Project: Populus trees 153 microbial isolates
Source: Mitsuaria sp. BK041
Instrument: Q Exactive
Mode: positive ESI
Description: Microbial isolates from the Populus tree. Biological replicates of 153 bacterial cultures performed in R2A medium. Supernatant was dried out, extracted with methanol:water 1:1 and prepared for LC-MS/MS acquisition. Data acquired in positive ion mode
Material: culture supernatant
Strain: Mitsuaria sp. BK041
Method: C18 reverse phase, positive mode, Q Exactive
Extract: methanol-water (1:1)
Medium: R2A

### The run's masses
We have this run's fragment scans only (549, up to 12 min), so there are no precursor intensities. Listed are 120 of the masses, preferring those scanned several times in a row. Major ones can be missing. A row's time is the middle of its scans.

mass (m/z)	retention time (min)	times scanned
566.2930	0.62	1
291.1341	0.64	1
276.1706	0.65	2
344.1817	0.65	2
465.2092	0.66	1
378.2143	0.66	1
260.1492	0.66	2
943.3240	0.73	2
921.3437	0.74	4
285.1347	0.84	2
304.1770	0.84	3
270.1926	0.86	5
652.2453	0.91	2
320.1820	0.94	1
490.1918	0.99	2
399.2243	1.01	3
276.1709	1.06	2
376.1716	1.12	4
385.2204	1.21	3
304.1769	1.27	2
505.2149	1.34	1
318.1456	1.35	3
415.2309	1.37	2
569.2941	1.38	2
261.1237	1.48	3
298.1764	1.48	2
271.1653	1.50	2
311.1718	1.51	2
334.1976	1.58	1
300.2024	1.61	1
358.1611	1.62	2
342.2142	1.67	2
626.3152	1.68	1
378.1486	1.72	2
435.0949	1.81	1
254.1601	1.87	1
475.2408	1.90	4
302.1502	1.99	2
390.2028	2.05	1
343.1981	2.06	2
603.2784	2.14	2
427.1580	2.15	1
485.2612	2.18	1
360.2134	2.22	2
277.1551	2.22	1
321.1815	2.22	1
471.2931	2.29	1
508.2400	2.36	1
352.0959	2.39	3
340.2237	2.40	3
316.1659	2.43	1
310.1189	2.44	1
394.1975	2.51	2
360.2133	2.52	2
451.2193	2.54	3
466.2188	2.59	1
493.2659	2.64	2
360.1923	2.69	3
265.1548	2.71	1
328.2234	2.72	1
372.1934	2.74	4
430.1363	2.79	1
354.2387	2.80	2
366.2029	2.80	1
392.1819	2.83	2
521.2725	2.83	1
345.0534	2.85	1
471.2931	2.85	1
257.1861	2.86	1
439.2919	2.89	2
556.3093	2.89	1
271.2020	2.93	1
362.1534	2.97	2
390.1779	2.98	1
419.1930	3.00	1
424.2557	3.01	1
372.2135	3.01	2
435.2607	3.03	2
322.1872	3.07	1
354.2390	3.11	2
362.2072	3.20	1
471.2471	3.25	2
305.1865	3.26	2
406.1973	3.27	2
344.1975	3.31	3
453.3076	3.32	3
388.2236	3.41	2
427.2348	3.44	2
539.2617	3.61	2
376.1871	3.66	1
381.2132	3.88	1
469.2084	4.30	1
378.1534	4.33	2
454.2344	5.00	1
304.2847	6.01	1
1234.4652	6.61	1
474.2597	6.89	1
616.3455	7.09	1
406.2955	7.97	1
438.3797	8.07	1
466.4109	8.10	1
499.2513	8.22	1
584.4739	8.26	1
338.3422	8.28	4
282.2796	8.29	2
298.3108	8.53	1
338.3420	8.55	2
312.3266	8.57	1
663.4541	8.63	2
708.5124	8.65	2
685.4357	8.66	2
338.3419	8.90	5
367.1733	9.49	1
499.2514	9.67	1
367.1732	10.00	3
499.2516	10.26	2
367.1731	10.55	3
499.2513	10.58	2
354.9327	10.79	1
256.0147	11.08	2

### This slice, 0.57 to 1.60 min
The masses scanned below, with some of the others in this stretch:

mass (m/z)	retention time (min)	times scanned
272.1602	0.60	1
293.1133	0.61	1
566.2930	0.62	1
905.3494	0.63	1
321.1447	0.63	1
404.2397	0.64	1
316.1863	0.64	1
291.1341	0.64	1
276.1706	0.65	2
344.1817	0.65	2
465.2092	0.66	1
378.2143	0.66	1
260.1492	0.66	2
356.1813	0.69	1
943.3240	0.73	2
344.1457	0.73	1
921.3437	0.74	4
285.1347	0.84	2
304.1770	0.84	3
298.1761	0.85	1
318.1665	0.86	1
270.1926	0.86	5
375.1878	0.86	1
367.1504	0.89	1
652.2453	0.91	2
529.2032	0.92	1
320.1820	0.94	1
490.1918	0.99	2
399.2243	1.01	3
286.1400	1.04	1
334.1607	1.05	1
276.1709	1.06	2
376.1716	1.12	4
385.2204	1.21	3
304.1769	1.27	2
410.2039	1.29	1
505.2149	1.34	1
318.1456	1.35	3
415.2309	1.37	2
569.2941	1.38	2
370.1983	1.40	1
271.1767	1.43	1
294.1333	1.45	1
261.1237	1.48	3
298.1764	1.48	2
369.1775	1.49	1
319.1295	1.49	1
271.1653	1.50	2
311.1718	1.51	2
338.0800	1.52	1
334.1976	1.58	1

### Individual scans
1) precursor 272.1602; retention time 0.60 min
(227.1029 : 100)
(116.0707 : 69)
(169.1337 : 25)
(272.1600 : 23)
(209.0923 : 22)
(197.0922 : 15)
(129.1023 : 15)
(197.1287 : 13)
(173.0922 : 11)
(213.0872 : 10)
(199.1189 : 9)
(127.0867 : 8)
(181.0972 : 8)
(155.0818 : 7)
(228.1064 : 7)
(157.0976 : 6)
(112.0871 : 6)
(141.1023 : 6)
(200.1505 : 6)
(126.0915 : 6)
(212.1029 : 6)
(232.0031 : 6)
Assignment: Precursor loses C2H7N to 227.1029, C3H9N to 213.0872, C2H5NO2 to 197.1287. Formula candidates: C12H22N3O4+ 0.87. Top candidate: [M+H]+ of C12H21N3O4. If C12H22N3O4+: fragment formulas: 227.1029 C10H15N2O4+, 213.0872 C9H13N2O4+, 212.1029 C9H14N3O3+, 209.0923 C10H13N2O3+, 197.1287 C10H17N2O2+, 197.0922 C9H13N2O3+, 181.0972 C9H13N2O2+, 173.0922 C7H13N2O3+, 169.1337 C9H17N2O+, 157.0976 C7H13N2O2+, 155.0818 C7H11N2O2+, 141.1023 C7H13N2O+, 129.1023 C6H13N2O+, 127.0867 C6H11N2O+, 126.0915 C7H12NO+, 116.0707 C5H10NO2+, 112.0871 C5H10N3+. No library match.

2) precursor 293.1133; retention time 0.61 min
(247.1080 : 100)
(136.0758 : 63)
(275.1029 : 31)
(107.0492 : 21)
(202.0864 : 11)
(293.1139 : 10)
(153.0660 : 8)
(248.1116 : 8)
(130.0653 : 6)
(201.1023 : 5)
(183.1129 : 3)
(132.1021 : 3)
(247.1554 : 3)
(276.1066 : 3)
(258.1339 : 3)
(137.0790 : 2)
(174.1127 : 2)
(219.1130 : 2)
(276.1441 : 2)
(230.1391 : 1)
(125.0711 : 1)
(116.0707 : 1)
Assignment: Ion C14H17N2O5+, likely [M+H]+ of C14H16N2O5; structure open. (p = 0.99).
Ranked candidates for C14H16N2O5 [M+H]+: O=C(O)CCC1NC(=O)C(Cc2ccc(O)cc2)NC1=O (in silico): 0.17; none of these: 0.83
Peak assignments: 293.1139: precursor; 275.1029: C14H15N2O4+ (loss of H2O); 247.1080: C13H15N2O3+ (loss of CH2O2); 202.0864: C12H12NO2+ (loss of C2H5NO3); 201.1023: C12H13N2O+ (loss of C2H4O4); 153.0660: C7H9N2O2+; 136.0758: C8H10NO+; 130.0653: C9H8N+; 107.0492: C7H7O+

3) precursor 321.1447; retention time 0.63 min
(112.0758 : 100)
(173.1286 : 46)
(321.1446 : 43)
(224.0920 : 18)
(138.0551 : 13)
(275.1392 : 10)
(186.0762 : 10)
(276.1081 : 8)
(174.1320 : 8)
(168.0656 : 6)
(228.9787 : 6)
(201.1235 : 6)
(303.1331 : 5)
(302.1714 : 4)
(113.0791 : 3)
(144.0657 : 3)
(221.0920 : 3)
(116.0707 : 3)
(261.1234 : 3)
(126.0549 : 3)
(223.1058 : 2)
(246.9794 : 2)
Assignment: Ion C16H21N2O5+, likely [M+H]+ of C16H20N2O5; structure open. (p = 0.98).
Peak assignments: 321.1446: precursor; 303.1331: C16H19N2O4+ (loss of H2O); 275.1392: C15H19N2O3+ (loss of CH2O2); 224.0920: C11H14NO4+ (loss of C5H7NO); 201.1235: C9H17N2O3+; 186.0762: C8H12NO4+; 173.1286: C8H17N2O2+; 168.0656: C8H10NO3+; 138.0551: C7H8NO2+; 112.0758: C6H10NO+

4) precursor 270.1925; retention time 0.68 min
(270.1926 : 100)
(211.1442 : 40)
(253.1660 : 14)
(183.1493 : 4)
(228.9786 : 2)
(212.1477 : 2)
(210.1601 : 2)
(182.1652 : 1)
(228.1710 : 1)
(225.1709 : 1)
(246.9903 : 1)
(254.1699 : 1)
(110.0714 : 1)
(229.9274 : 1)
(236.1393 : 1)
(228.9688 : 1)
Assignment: Ion C12H24N5O2+, likely [M+H]+ of C12H23N5O2; structure open. (p = 0.98).
Ranked candidates for C12H23N5O2 [M+H]+: cyclo(L-Leu-Arg), CC(C)CC1NC(=O)C(CCCNC(=N)N)NC1=O: 0.42; CCC(C)C1NC(=O)C(CCCNC(=N)N)NC1=O (in silico): 0.04; none of these: 0.54
Peak assignments: 270.1926: precursor; 253.1660: C12H21N4O2+ (loss of NH3); 211.1442: C11H19N2O2+ (loss of CH5N3); 210.1601: C11H20N3O+ (loss of CH4N2O); 183.1493: C10H19N2O+ (loss of C2H5N3O)

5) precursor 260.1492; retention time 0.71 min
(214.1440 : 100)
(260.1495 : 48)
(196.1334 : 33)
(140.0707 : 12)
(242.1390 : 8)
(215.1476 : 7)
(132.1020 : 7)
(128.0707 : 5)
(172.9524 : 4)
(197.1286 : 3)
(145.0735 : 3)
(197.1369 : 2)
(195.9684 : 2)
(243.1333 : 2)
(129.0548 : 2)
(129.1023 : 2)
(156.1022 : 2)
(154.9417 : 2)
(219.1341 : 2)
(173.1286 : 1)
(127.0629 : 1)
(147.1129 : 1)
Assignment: Level 3: related to the [M+H]+ ion of Leucinopine, CC(C)CC(NC(CCC(=O)O)C(=O)O)C(=O)O, with +CH2 -O (-1.9793 Da). (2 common, 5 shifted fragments) Ion C12H22NO5+, neutral C12H21NO5. The link is tentative.
Peak assignments: 260.1495: precursor; 214.1440: C11H20NO3+ (loss of CH2O2); 196.1334: C11H18NO2+ (loss of CH2O2 + H2O); 140.0707: C7H10NO2+; 132.1020: C6H14NO2+; 129.0548: C6H9O3+; 128.0707: C6H10NO2+

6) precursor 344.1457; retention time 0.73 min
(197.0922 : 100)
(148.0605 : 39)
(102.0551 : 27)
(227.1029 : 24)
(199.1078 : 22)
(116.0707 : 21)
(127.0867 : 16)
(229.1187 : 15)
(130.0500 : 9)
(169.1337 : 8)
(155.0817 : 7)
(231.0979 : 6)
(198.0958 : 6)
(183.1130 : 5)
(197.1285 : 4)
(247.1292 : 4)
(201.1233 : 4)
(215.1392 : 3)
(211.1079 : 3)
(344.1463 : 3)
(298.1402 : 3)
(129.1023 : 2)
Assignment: Ion C14H22N3O7+, likely [M+H]+ of C14H21N3O7; structure open. (p = 0.96).
Peak assignments: 344.1463: precursor; 231.0979: C9H15N2O5+; 229.1187: C10H17N2O4+; 227.1029: C10H15N2O4+; 199.1078: C9H15N2O3+; 197.0922: C9H13N2O3+; 183.1130: C9H15N2O2+; 169.1337: C9H17N2O+; 155.0817: C7H11N2O2+; 148.0605: C5H10NO4+; 130.0500: C5H8NO3+; 127.0867: C6H11N2O+; 116.0707: C5H10NO2+; 102.0551: C4H8NO2+

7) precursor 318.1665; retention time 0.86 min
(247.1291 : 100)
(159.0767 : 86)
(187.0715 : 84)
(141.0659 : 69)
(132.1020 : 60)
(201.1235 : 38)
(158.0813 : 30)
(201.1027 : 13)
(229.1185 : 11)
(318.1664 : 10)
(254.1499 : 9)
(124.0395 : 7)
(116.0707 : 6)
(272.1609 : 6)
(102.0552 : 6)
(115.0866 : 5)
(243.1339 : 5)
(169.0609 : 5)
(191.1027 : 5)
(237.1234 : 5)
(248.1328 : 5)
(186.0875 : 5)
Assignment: Ion C13H24N3O6+, likely [M+H]+ of C13H23N3O6; structure open. (p = 0.98).
Peak assignments: 318.1664: precursor; 272.1609: C12H22N3O4+ (loss of CH2O2); 254.1499: C12H20N3O3+ (loss of CH2O2 + H2O); 247.1291: C10H19N2O5+ (loss of C3H5NO); 243.1339: C11H19N2O4+ (loss of C2H5NO2); 237.1234: C12H17N2O3+; 229.1185: C10H17N2O4+ (loss of C3H7NO2); 201.1235: C9H17N2O3+; 201.1027: C12H13N2O+; 191.1027: C7H15N2O4+; 187.0715: C7H11N2O4+; 186.0875: C7H12N3O3+; 169.0609: C7H9N2O3+; 159.0767: C6H11N2O3+; 158.0813: C7H12NO3+; 141.0659: C6H9N2O2+; 132.1020: C6H14NO2+; 124.0395: C6H6NO2+; 116.0707: C5H10NO2+; 115.0866: C5H11N2O+; 102.0552: C4H8NO2+

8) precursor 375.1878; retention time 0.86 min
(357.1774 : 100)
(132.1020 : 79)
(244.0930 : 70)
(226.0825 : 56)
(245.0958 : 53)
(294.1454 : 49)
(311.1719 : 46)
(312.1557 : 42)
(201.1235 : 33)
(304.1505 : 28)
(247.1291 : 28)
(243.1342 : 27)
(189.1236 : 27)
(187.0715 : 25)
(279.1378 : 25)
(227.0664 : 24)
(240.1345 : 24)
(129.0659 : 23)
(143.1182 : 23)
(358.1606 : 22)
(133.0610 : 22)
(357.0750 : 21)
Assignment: Ion C15H27N4O7+, likely [M+H]+ of C15H26N4O7; structure open. (p = 0.95).
Peak assignments: 358.1606: C15H24N3O7+ (loss of NH3); 357.1774: C15H25N4O6+ (loss of H2O); 312.1557: C14H22N3O5+ (loss of CH5NO2); 311.1719: C14H23N4O4+ (loss of CH2O2 + H2O); 304.1505: C12H22N3O6+ (loss of C3H5NO); 294.1454: C14H20N3O4+; 247.1291: C10H19N2O5+; 244.0930: C9H14N3O5+; 243.1342: C11H19N2O4+; 240.1345: C11H18N3O3+; 227.0664: C9H11N2O5+; 226.0825: C9H12N3O4+; 201.1235: C9H17N2O3+; 189.1236: C8H17N2O3+; 187.0715: C7H11N2O4+; 143.1182: C7H15N2O+; 133.0610: C4H9N2O3+; 132.1020: C6H14NO2+; 129.0659: C5H9N2O2+

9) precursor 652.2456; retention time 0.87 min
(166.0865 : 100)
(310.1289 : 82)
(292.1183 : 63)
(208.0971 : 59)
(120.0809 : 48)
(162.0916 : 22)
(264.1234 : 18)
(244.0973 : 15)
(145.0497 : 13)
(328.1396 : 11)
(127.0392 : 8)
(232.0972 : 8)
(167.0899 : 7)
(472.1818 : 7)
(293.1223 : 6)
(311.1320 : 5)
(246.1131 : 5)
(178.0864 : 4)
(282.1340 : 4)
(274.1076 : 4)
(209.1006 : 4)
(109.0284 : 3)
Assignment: The ion is C27H42NO17+. (p = 1.00).
Peak assignments: 472.1818: C21H30NO11+; 328.1396: C15H22NO7+; 310.1289: C15H20NO6+; 292.1183: C15H18NO5+; 282.1340: C14H20NO5+; 274.1076: C15H16NO4+; 264.1234: C14H18NO4+; 246.1131: C14H16NO3+; 244.0973: C14H14NO3+; 232.0972: C13H14NO3+; 208.0971: C11H14NO3+; 178.0864: C10H12NO2+; 166.0865: C9H12NO2+; 162.0916: C10H12NO+; 145.0497: C6H9O4+; 127.0392: C6H7O3+; 120.0809: C8H10N+

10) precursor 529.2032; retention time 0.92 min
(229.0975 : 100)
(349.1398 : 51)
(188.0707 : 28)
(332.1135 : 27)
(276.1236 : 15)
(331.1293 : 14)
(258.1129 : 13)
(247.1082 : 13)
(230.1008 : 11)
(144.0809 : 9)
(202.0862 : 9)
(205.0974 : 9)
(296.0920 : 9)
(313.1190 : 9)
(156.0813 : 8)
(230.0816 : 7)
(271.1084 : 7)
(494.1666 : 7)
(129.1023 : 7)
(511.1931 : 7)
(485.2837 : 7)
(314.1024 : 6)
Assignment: Ion C23H33N2O12+, likely [M+H]+ of C23H32N2O12; structure open. (p = 0.97).
Peak assignments: 511.1931: C23H31N2O11+ (loss of H2O); 494.1666: C23H28NO11+ (loss of H2O + NH3); 349.1398: C17H21N2O6+; 332.1135: C17H18NO6+; 331.1293: C17H19N2O5+; 276.1236: C15H18NO4+; 271.1084: C15H15N2O3+; 258.1129: C15H16NO3+; 247.1082: C13H15N2O3+; 230.0816: C13H12NO3+; 229.0975: C13H13N2O2+; 205.0974: C11H13N2O2+; 202.0862: C12H12NO2+; 188.0707: C11H10NO2+; 156.0813: C11H10N+; 144.0809: C10H10N+; 129.1023: C6H13N2O+

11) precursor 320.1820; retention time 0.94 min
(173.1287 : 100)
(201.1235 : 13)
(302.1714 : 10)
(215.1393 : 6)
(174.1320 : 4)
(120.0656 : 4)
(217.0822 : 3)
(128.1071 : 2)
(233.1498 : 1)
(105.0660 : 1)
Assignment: Ion C13H26N3O6+, likely [M+H]+ of C13H25N3O6; structure open. (p = 1.00).
Ranked candidates for C13H25N3O6 [M+H]+: Ser-Leu-Thr, CC(C)CC(NC(=O)C(N)CO)C(=O)NC(C(=O)O)C(C)O: 0.06; Ser-Ile-Thr, CCC(C)C(NC(=O)C(N)CO)C(=O)NC(C(=O)O)C(C)O: 0.04; none of these: 0.90
Peak assignments: 302.1714: C13H24N3O5+ (loss of H2O); 215.1393: C10H19N2O3+; 201.1235: C9H17N2O3+; 173.1287: C8H17N2O2+

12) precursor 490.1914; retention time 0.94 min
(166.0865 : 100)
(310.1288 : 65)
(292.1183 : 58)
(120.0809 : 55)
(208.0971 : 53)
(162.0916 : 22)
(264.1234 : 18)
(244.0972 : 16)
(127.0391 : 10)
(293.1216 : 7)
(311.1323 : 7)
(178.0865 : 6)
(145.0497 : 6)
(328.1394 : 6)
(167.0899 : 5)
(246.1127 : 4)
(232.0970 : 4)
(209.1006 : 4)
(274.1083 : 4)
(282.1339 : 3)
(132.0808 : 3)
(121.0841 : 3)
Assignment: Ion C21H32NO12+, likely [M+H]+ of C21H31NO12; structure open. (p = 0.99). Class: Carboxylic acids and derivatives.
Ranked candidates for C21H31NO12 [M+H]+: O=C(O)C(Cc1ccccc1)NCC1(O)OCC(O)C(OC2OC(CO)C(O)C(O)C2O)C1O: 0.09; O=C(O)C(Cc1ccccc1)NC1OC(CO)C(OC2OC(CO)C(O)C(O)C2O)C(O)C1O: 0.03; none of these: 0.88
Peak assignments: 328.1394: C15H22NO7+; 310.1288: C15H20NO6+; 292.1183: C15H18NO5+; 264.1234: C14H18NO4+; 246.1127: C14H16NO3+; 244.0972: C14H14NO3+; 232.0970: C13H14NO3+; 208.0971: C11H14NO3+; 178.0865: C10H12NO2+; 166.0865: C9H12NO2+; 162.0916: C10H12NO+; 145.0497: C6H9O4+; 127.0391: C6H7O3+; 120.0809: C8H10N+

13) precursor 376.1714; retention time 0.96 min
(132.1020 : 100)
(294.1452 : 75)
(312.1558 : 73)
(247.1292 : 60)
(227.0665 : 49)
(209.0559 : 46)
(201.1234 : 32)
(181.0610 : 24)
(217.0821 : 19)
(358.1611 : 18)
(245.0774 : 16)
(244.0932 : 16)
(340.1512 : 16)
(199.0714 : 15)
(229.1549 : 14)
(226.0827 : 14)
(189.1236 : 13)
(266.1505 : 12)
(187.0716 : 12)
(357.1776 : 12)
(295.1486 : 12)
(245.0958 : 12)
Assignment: Ion C15H26N3O8+, likely [M+H]+ of C15H25N3O8; structure open. (p = 0.99).
Peak assignments: 358.1611: C15H24N3O7+ (loss of H2O); 340.1512: C15H22N3O6+ (loss of 2 H2O); 312.1558: C14H22N3O5+ (loss of CH2O2 + H2O); 294.1452: C14H20N3O4+; 266.1505: C13H20N3O3+; 247.1292: C10H19N2O5+; 245.0774: C9H13N2O6+; 244.0932: C9H14N3O5+; 229.1549: C11H21N2O3+; 227.0665: C9H11N2O5+; 226.0827: C9H12N3O4+; 217.0821: C8H13N2O5+; 201.1234: C9H17N2O3+; 199.0714: C8H11N2O4+; 189.1236: C8H17N2O3+; 187.0716: C7H11N2O4+; 181.0610: C8H9N2O3+; 132.1020: C6H14NO2+

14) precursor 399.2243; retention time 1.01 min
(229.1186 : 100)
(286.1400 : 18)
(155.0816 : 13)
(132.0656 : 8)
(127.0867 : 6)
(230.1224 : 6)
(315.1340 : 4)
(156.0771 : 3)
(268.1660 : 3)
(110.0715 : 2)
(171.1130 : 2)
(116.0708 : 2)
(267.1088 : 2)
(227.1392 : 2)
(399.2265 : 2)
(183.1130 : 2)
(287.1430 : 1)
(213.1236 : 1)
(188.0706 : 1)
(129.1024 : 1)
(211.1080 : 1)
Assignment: Ion C18H31N4O6+, likely [M+H]+ of C18H30N4O6; structure open. (p = 0.96).
Peak assignments: 399.2265: precursor; 286.1400: C12H20N3O5+; 229.1186: C10H17N2O4+; 155.0816: C7H11N2O2+; 132.0656: C5H10NO3+; 127.0867: C6H11N2O+

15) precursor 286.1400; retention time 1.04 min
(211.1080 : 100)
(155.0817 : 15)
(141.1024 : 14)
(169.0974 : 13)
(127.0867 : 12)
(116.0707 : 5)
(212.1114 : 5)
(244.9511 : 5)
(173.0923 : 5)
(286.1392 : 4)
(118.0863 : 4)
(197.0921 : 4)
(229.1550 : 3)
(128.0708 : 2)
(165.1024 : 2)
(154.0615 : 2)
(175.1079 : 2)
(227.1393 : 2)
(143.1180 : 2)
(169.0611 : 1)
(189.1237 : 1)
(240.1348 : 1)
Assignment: The ion is C12H20N3O5+. (p = 0.97).
Peak assignments: 286.1392: precursor; 211.1080: C10H15N2O3+ (loss of C2H5NO2); 197.0921: C9H13N2O3+ (loss of C3H7NO2); 173.0923: C7H13N2O3+; 169.0974: C8H13N2O2+; 155.0817: C7H11N2O2+; 141.1024: C7H13N2O+; 127.0867: C6H11N2O+; 118.0863: C5H12NO2+; 116.0707: C5H10NO2+

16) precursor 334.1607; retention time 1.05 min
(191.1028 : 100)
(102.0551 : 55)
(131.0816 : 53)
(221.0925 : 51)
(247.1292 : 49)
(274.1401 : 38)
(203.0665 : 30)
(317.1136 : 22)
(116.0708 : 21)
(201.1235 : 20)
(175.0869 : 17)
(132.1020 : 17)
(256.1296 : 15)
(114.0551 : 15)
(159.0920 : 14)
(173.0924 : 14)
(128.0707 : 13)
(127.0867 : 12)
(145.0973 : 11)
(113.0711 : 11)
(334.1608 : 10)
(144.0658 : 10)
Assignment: Ion C13H24N3O7+, likely [M+H]+ of C13H23N3O7; structure open. (p = 0.73).
Peak assignments: 334.1608: precursor; 274.1401: C11H20N3O5+ (loss of C2H4O2); 256.1296: C11H18N3O4+ (loss of C2H6O3); 247.1292: C10H19N2O5+ (loss of C3H5NO2); 221.0925: C11H13N2O3+; 203.0665: C7H11N2O5+; 201.1235: C9H17N2O3+; 191.1028: C7H15N2O4+; 175.0869: C10H11N2O+; 173.0924: C7H13N2O3+; 159.0920: C10H11N2+; 145.0973: C6H13N2O2+; 144.0658: C6H10NO3+; 132.1020: C6H14NO2+; 131.0816: C5H11N2O2+; 128.0707: C6H10NO2+; 127.0867: C6H11N2O+; 116.0708: C5H10NO2+; 114.0551: C5H8NO2+; 113.0711: C5H9N2O+; 102.0551: C4H8NO2+

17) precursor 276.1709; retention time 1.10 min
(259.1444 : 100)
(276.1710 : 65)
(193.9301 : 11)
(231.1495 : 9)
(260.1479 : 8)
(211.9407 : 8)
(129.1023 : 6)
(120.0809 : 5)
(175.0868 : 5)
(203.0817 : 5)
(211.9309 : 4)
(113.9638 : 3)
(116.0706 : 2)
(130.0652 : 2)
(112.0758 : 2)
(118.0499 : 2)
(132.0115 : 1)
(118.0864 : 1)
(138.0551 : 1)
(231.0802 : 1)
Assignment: Ion C15H22N3O2+, likely [M+H]+ of C15H21N3O2; structure open. (p = 0.70). Class: Carboxylic acids and derivatives.
Ranked candidates for C15H21N3O2 [M+H]+: 3-(4-aminobutyl)-6-benzylpiperazine-2,5-dione, NCCCCC1NC(=O)C(Cc2ccccc2)NC1=O: 0.39; none of these: 0.61
Peak assignments: 276.1710: precursor; 259.1444: C15H19N2O2+ (loss of NH3); 231.1495: C14H19N2O+ (loss of CH3NO); 203.0817: C11H11N2O2+ (loss of C4H11N); 175.0868: C10H11N2O+; 129.1023: C6H13N2O+; 120.0809: C8H10N+

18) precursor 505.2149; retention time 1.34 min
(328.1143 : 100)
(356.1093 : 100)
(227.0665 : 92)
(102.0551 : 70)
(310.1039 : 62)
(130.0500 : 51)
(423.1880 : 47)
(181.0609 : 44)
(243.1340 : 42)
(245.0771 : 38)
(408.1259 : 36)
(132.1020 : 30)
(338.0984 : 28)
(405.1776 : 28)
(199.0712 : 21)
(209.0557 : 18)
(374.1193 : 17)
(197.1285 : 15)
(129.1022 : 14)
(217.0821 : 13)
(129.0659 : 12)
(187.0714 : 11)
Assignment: Ion C20H33N4O11+, likely [M+H]+ of C20H32N4O11; structure open. (p = 0.99). Class: Polypeptides.
Peak assignments: 408.1259: C14H22N3O11+ (loss of C6H11N); 405.1776: C19H25N4O6+; 374.1193: C14H20N3O9+; 356.1093: C14H18N3O8+; 328.1143: C13H18N3O7+; 310.1039: C13H16N3O6+; 245.0771: C9H13N2O6+; 243.1340: C11H19N2O4+; 227.0665: C9H11N2O5+; 217.0821: C8H13N2O5+; 209.0557: C9H9N2O4+; 199.0712: C8H11N2O4+; 197.1285: C10H17N2O2+; 187.0714: C7H11N2O4+; 181.0609: C8H9N2O3+; 132.1020: C6H14NO2+; 130.0500: C5H8NO3+; 129.1022: C6H13N2O+; 129.0659: C5H9N2O2+; 102.0551: C4H8NO2+

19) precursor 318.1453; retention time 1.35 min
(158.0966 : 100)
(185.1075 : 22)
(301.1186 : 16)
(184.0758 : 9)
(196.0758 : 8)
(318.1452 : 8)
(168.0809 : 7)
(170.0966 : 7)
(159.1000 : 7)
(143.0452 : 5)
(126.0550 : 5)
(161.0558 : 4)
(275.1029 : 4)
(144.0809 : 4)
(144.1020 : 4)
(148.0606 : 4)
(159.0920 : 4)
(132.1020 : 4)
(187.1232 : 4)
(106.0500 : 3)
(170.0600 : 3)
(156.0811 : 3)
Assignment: Ion C16H20N3O4+, likely [M+H]+ of C16H19N3O4; structure open. (p = 0.99).
Ranked candidates for C16H19N3O4 [M+H]+: CC1NC(C(=O)NC(CO)C(=O)O)Cc2c1[nH]c1ccccc21 (in silico): 0.14; none of these: 0.86
Peak assignments: 318.1452: precursor; 301.1186: C16H17N2O4+ (loss of NH3); 275.1029: C14H15N2O4+ (loss of C2H5N); 196.0758: C13H10NO+; 185.1075: C12H13N2+; 184.0758: C12H10NO+; 170.0966: C12H12N+; 168.0809: C12H10N+; 161.0558: C5H9N2O4+; 158.0966: C11H12N+; 148.0606: C5H10NO4+; 144.1020: C7H14NO2+; 144.0809: C10H10N+; 143.0452: C5H7N2O3+; 126.0550: C6H8NO2+

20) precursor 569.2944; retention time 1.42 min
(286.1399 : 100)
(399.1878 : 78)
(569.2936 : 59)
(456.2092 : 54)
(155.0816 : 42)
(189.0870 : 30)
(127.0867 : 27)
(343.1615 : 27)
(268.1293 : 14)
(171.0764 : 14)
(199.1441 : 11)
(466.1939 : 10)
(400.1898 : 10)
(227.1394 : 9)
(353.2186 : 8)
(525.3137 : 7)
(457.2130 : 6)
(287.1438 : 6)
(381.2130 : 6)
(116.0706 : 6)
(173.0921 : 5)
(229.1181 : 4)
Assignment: Ion C25H41N6O9+, likely [M+H]+ of C25H40N6O9; structure open. (p = 0.94).
Peak assignments: 569.2936: precursor; 466.1939: C20H28N5O8+; 456.2092: C19H30N5O8+; 399.1878: C17H27N4O7+; 343.1615: C14H23N4O6+; 286.1399: C12H20N3O5+; 268.1293: C12H18N3O4+; 229.1181: C10H17N2O4+; 227.1394: C11H19N2O3+; 199.1441: C10H19N2O2+; 189.0870: C7H13N2O4+; 173.0921: C7H13N2O3+; 171.0764: C7H11N2O3+; 155.0816: C7H11N2O2+; 127.0867: C6H11N2O+; 116.0706: C5H10NO2+

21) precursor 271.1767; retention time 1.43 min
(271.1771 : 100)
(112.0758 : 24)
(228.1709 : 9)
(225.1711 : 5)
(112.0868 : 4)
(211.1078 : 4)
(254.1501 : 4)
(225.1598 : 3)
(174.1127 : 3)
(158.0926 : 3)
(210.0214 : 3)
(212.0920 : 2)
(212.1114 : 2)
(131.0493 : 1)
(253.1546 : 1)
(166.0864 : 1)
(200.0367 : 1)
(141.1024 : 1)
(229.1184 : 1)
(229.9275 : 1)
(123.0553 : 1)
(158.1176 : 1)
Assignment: Formula C12H22N4O3 ([M+H]+), rings plus double bonds: 4. No structure assigned.
Peak assignments: 271.1771: precursor; 254.1501: C12H20N3O3+ (loss of NH3); 228.1709: C11H22N3O2+ (loss of HNCO); 225.1711: C11H21N4O+ (loss of CH2O2); 211.1078: C10H15N2O3+ (loss of C2H8N2); 174.1127: C8H16NO3+ (loss of C4H7N3); 166.0864: C9H12NO2+; 158.0926: C6H12N3O2+; 141.1024: C7H13N2O+; 131.0493: C9H7O+; 112.0868: C5H10N3+; 112.0758: C6H10NO+

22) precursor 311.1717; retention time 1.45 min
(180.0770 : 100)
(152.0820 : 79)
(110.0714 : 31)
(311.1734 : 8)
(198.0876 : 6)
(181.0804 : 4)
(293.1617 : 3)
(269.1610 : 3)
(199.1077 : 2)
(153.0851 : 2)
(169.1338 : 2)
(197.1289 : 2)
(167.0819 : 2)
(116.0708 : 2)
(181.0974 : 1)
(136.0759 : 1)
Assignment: Ion C14H23N4O4+, likely [M+H]+ of C14H22N4O4; structure open. (p = 0.99). Class: Carboxylic acids and derivatives.
Ranked candidates for C14H22N4O4 [M+H]+: CC(=O)NC(Cc1cnc[nH]1)C(=O)NC(CC(C)C)C(=O)O (in silico): 0.06; CCC(C)C(NC(=O)C(Cc1cnc[nH]1)NC(C)=O)C(=O)O (in silico): 0.05; none of these: 0.89
Peak assignments: 311.1734: precursor; 198.0876: C8H12N3O3+; 180.0770: C8H10N3O2+; 152.0820: C7H10N3O+; 110.0714: C5H8N3+

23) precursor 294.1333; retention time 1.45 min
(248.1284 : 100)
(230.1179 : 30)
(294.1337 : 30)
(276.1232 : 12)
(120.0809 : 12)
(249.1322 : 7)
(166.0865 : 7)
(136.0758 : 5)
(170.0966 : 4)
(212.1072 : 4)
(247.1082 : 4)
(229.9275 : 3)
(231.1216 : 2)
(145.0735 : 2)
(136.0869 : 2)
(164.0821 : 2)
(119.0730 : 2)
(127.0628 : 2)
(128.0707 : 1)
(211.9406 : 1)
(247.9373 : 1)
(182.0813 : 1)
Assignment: Ion C15H20NO5+, likely [M+H]+ of C15H19NO5; structure open. (p = 0.95).
Peak assignments: 294.1337: precursor; 276.1232: C15H18NO4+ (loss of H2O); 248.1284: C14H18NO3+ (loss of CH2O2); 230.1179: C14H16NO2+ (loss of CH2O2 + H2O); 212.1072: C14H14NO+; 170.0966: C12H12N+; 166.0865: C9H12NO2+; 136.0758: C8H10NO+; 120.0809: C8H10N+

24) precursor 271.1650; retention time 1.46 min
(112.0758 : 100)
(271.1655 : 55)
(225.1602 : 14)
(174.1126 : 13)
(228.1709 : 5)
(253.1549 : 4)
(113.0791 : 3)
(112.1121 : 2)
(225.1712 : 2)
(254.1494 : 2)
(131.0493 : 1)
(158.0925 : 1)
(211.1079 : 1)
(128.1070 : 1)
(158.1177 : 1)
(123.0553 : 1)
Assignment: Ion C13H23N2O4+, likely [M+H]+ of C13H22N2O4; structure open. (p = 0.98). Class: Carboxylic acids and derivatives.
Peak assignments: 271.1655: precursor; 253.1549: C13H21N2O3+ (loss of H2O); 225.1602: C12H21N2O2+ (loss of CH2O2); 174.1126: C8H16NO3+ (loss of C5H7NO); 112.0758: C6H10NO+

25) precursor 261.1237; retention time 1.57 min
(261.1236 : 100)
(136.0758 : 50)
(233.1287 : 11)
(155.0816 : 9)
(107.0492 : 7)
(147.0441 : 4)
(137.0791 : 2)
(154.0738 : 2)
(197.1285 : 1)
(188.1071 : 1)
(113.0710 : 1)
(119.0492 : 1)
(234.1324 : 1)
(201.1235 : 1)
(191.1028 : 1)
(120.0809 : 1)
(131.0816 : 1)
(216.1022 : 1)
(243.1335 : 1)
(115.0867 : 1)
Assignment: Level 3: C14H16N2O3 | [M+H]+ | cyclo(tyrosyl-prolyl) or isomer | c1cc(CC2N=C(O)C3CCCN3C2=O)ccc1O.
Peak assignments: 261.1236: precursor; 233.1287: C13H17N2O2+ (loss of CO); 188.1071: C12H14NO+ (loss of C2H3NO2); 155.0816: C7H11N2O2+; 147.0441: C9H7O2+; 136.0758: C8H10NO+; 119.0492: C8H7O+; 113.0710: C5H9N2O+; 107.0492: C7H7O+

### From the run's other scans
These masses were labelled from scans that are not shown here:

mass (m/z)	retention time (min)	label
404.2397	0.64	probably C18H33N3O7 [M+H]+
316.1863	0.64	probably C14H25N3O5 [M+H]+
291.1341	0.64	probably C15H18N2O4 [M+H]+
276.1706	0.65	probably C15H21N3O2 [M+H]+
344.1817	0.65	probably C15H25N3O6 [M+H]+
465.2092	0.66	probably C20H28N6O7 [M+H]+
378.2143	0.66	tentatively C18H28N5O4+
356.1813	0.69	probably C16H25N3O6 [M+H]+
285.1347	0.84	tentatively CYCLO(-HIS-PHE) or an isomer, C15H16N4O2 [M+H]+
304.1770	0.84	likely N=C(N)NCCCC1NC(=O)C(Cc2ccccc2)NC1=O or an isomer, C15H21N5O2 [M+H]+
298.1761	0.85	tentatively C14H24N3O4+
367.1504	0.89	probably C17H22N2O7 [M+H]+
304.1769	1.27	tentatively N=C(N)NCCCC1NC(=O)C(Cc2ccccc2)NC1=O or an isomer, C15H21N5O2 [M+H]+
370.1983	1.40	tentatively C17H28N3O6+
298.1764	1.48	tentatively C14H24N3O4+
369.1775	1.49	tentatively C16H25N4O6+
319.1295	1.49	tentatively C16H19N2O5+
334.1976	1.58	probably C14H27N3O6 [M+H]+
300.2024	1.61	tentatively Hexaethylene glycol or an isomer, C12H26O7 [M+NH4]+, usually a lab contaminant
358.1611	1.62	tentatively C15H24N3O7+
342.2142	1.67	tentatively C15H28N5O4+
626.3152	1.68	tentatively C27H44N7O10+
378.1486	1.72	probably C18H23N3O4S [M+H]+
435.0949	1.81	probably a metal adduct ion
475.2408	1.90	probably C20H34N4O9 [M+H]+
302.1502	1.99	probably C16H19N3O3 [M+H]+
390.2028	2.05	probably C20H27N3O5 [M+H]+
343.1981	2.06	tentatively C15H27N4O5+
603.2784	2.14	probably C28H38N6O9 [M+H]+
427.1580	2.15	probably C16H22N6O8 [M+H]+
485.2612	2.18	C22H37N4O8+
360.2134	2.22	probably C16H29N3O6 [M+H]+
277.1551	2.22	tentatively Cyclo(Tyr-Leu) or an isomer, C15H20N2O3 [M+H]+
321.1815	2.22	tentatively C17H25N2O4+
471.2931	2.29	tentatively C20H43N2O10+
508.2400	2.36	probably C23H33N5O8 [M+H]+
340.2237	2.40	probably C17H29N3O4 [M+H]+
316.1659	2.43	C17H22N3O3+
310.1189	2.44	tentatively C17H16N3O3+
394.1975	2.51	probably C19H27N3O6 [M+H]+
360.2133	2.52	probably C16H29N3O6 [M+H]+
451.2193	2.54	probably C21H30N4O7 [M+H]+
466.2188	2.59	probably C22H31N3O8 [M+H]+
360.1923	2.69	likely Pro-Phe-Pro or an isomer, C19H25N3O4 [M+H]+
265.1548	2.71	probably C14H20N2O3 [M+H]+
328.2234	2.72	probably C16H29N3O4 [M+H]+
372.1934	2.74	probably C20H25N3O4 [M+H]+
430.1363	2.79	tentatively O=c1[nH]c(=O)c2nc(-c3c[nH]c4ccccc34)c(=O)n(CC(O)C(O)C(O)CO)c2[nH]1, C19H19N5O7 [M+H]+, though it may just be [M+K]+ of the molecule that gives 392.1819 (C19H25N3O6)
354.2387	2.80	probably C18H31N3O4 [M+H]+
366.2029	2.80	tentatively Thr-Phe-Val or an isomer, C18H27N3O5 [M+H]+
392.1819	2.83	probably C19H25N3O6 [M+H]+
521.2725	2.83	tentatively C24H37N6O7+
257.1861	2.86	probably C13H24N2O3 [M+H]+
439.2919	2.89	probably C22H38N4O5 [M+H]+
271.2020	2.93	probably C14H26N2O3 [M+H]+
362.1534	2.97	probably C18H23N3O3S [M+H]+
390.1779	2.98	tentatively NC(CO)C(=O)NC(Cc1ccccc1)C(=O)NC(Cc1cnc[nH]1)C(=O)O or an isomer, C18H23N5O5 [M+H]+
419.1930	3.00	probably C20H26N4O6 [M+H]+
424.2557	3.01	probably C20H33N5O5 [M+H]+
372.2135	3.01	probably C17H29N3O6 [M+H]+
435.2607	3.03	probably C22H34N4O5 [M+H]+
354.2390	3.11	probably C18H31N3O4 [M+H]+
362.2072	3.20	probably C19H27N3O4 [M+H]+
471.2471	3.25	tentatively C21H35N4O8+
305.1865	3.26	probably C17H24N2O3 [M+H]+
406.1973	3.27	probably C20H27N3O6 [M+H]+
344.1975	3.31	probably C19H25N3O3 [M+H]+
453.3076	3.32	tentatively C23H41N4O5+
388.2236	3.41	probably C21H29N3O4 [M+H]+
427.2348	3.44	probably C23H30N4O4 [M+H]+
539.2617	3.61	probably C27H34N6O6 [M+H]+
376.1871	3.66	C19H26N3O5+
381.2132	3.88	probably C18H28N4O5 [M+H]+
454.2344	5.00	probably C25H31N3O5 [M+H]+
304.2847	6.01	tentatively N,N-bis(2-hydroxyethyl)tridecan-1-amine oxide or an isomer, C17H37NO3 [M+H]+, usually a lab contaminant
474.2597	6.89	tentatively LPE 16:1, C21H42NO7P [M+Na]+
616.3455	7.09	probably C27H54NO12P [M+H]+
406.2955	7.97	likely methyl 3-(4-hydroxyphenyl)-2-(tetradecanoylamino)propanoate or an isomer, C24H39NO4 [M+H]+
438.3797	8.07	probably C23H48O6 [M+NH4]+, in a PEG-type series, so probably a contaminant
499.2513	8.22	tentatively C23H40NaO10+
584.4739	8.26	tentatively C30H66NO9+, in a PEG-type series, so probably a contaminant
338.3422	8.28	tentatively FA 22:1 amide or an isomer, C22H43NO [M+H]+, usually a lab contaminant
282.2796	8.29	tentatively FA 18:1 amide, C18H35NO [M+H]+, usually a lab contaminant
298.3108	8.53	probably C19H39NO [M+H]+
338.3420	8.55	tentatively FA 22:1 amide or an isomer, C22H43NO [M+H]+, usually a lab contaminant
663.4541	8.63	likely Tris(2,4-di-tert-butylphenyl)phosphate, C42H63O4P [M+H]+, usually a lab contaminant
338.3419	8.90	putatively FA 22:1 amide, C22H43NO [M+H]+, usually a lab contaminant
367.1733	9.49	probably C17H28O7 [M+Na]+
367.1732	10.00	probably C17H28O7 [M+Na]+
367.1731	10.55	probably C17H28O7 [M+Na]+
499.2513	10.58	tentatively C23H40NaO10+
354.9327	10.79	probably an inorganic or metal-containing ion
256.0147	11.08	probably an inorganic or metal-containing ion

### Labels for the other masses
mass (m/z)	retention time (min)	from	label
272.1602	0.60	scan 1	no label
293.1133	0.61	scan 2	probably C14H16N2O5 [M+H]+
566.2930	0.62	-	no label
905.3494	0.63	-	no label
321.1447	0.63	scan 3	probably C16H20N2O5 [M+H]+
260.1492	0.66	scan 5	probably C12H21NO5 [M+H]+
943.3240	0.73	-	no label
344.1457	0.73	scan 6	probably C14H21N3O7 [M+H]+
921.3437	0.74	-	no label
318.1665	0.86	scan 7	probably C13H23N3O6 [M+H]+
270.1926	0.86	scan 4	probably C12H23N5O2 [M+H]+
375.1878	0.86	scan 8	probably C15H26N4O7 [M+H]+
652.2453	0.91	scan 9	C27H42NO17+
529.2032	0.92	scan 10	probably C23H32N2O12 [M+H]+
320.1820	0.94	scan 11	probably C13H25N3O6 [M+H]+
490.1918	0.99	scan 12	probably C21H31NO12 [M+H]+
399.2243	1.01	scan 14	probably C18H30N4O6 [M+H]+
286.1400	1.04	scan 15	C12H20N3O5+
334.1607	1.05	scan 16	probably C13H23N3O7 [M+H]+
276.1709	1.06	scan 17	probably C15H21N3O2 [M+H]+
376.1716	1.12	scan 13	probably C15H25N3O8 [M+H]+
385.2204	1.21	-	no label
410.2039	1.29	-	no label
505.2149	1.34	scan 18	probably C20H32N4O11 [M+H]+
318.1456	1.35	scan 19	probably C16H19N3O4 [M+H]+
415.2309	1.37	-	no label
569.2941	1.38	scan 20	probably C25H40N6O9 [M+H]+
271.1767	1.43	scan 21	probably C12H22N4O3 [M+H]+
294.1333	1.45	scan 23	probably C15H19NO5 [M+H]+
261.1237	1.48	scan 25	tentatively cyclo(tyrosyl-prolyl) or an isomer, C14H16N2O3 [M+H]+
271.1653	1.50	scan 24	probably C13H22N2O4 [M+H]+
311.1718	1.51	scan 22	probably C14H22N4O4 [M+H]+
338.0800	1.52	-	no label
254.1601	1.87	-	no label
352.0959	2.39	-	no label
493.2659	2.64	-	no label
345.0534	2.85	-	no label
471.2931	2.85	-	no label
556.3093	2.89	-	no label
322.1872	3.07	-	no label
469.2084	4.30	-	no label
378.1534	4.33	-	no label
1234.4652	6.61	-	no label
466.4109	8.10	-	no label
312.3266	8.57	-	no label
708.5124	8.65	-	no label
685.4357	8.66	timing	probably [M+Na]+ of the molecule that gives 663.4541 (likely Tris(2,4-di-tert-butylphenyl)phosphate), usually a lab contaminant
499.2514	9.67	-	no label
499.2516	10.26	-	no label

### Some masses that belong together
- At 8.63 min, 2 masses probably come from one molecule, likely Tris(2,4-di-tert-butylphenyl)phosphate (C42H63O4P), usually a lab contaminant: 663.4541 [M+H]+ and 685.4357 [M+Na]+.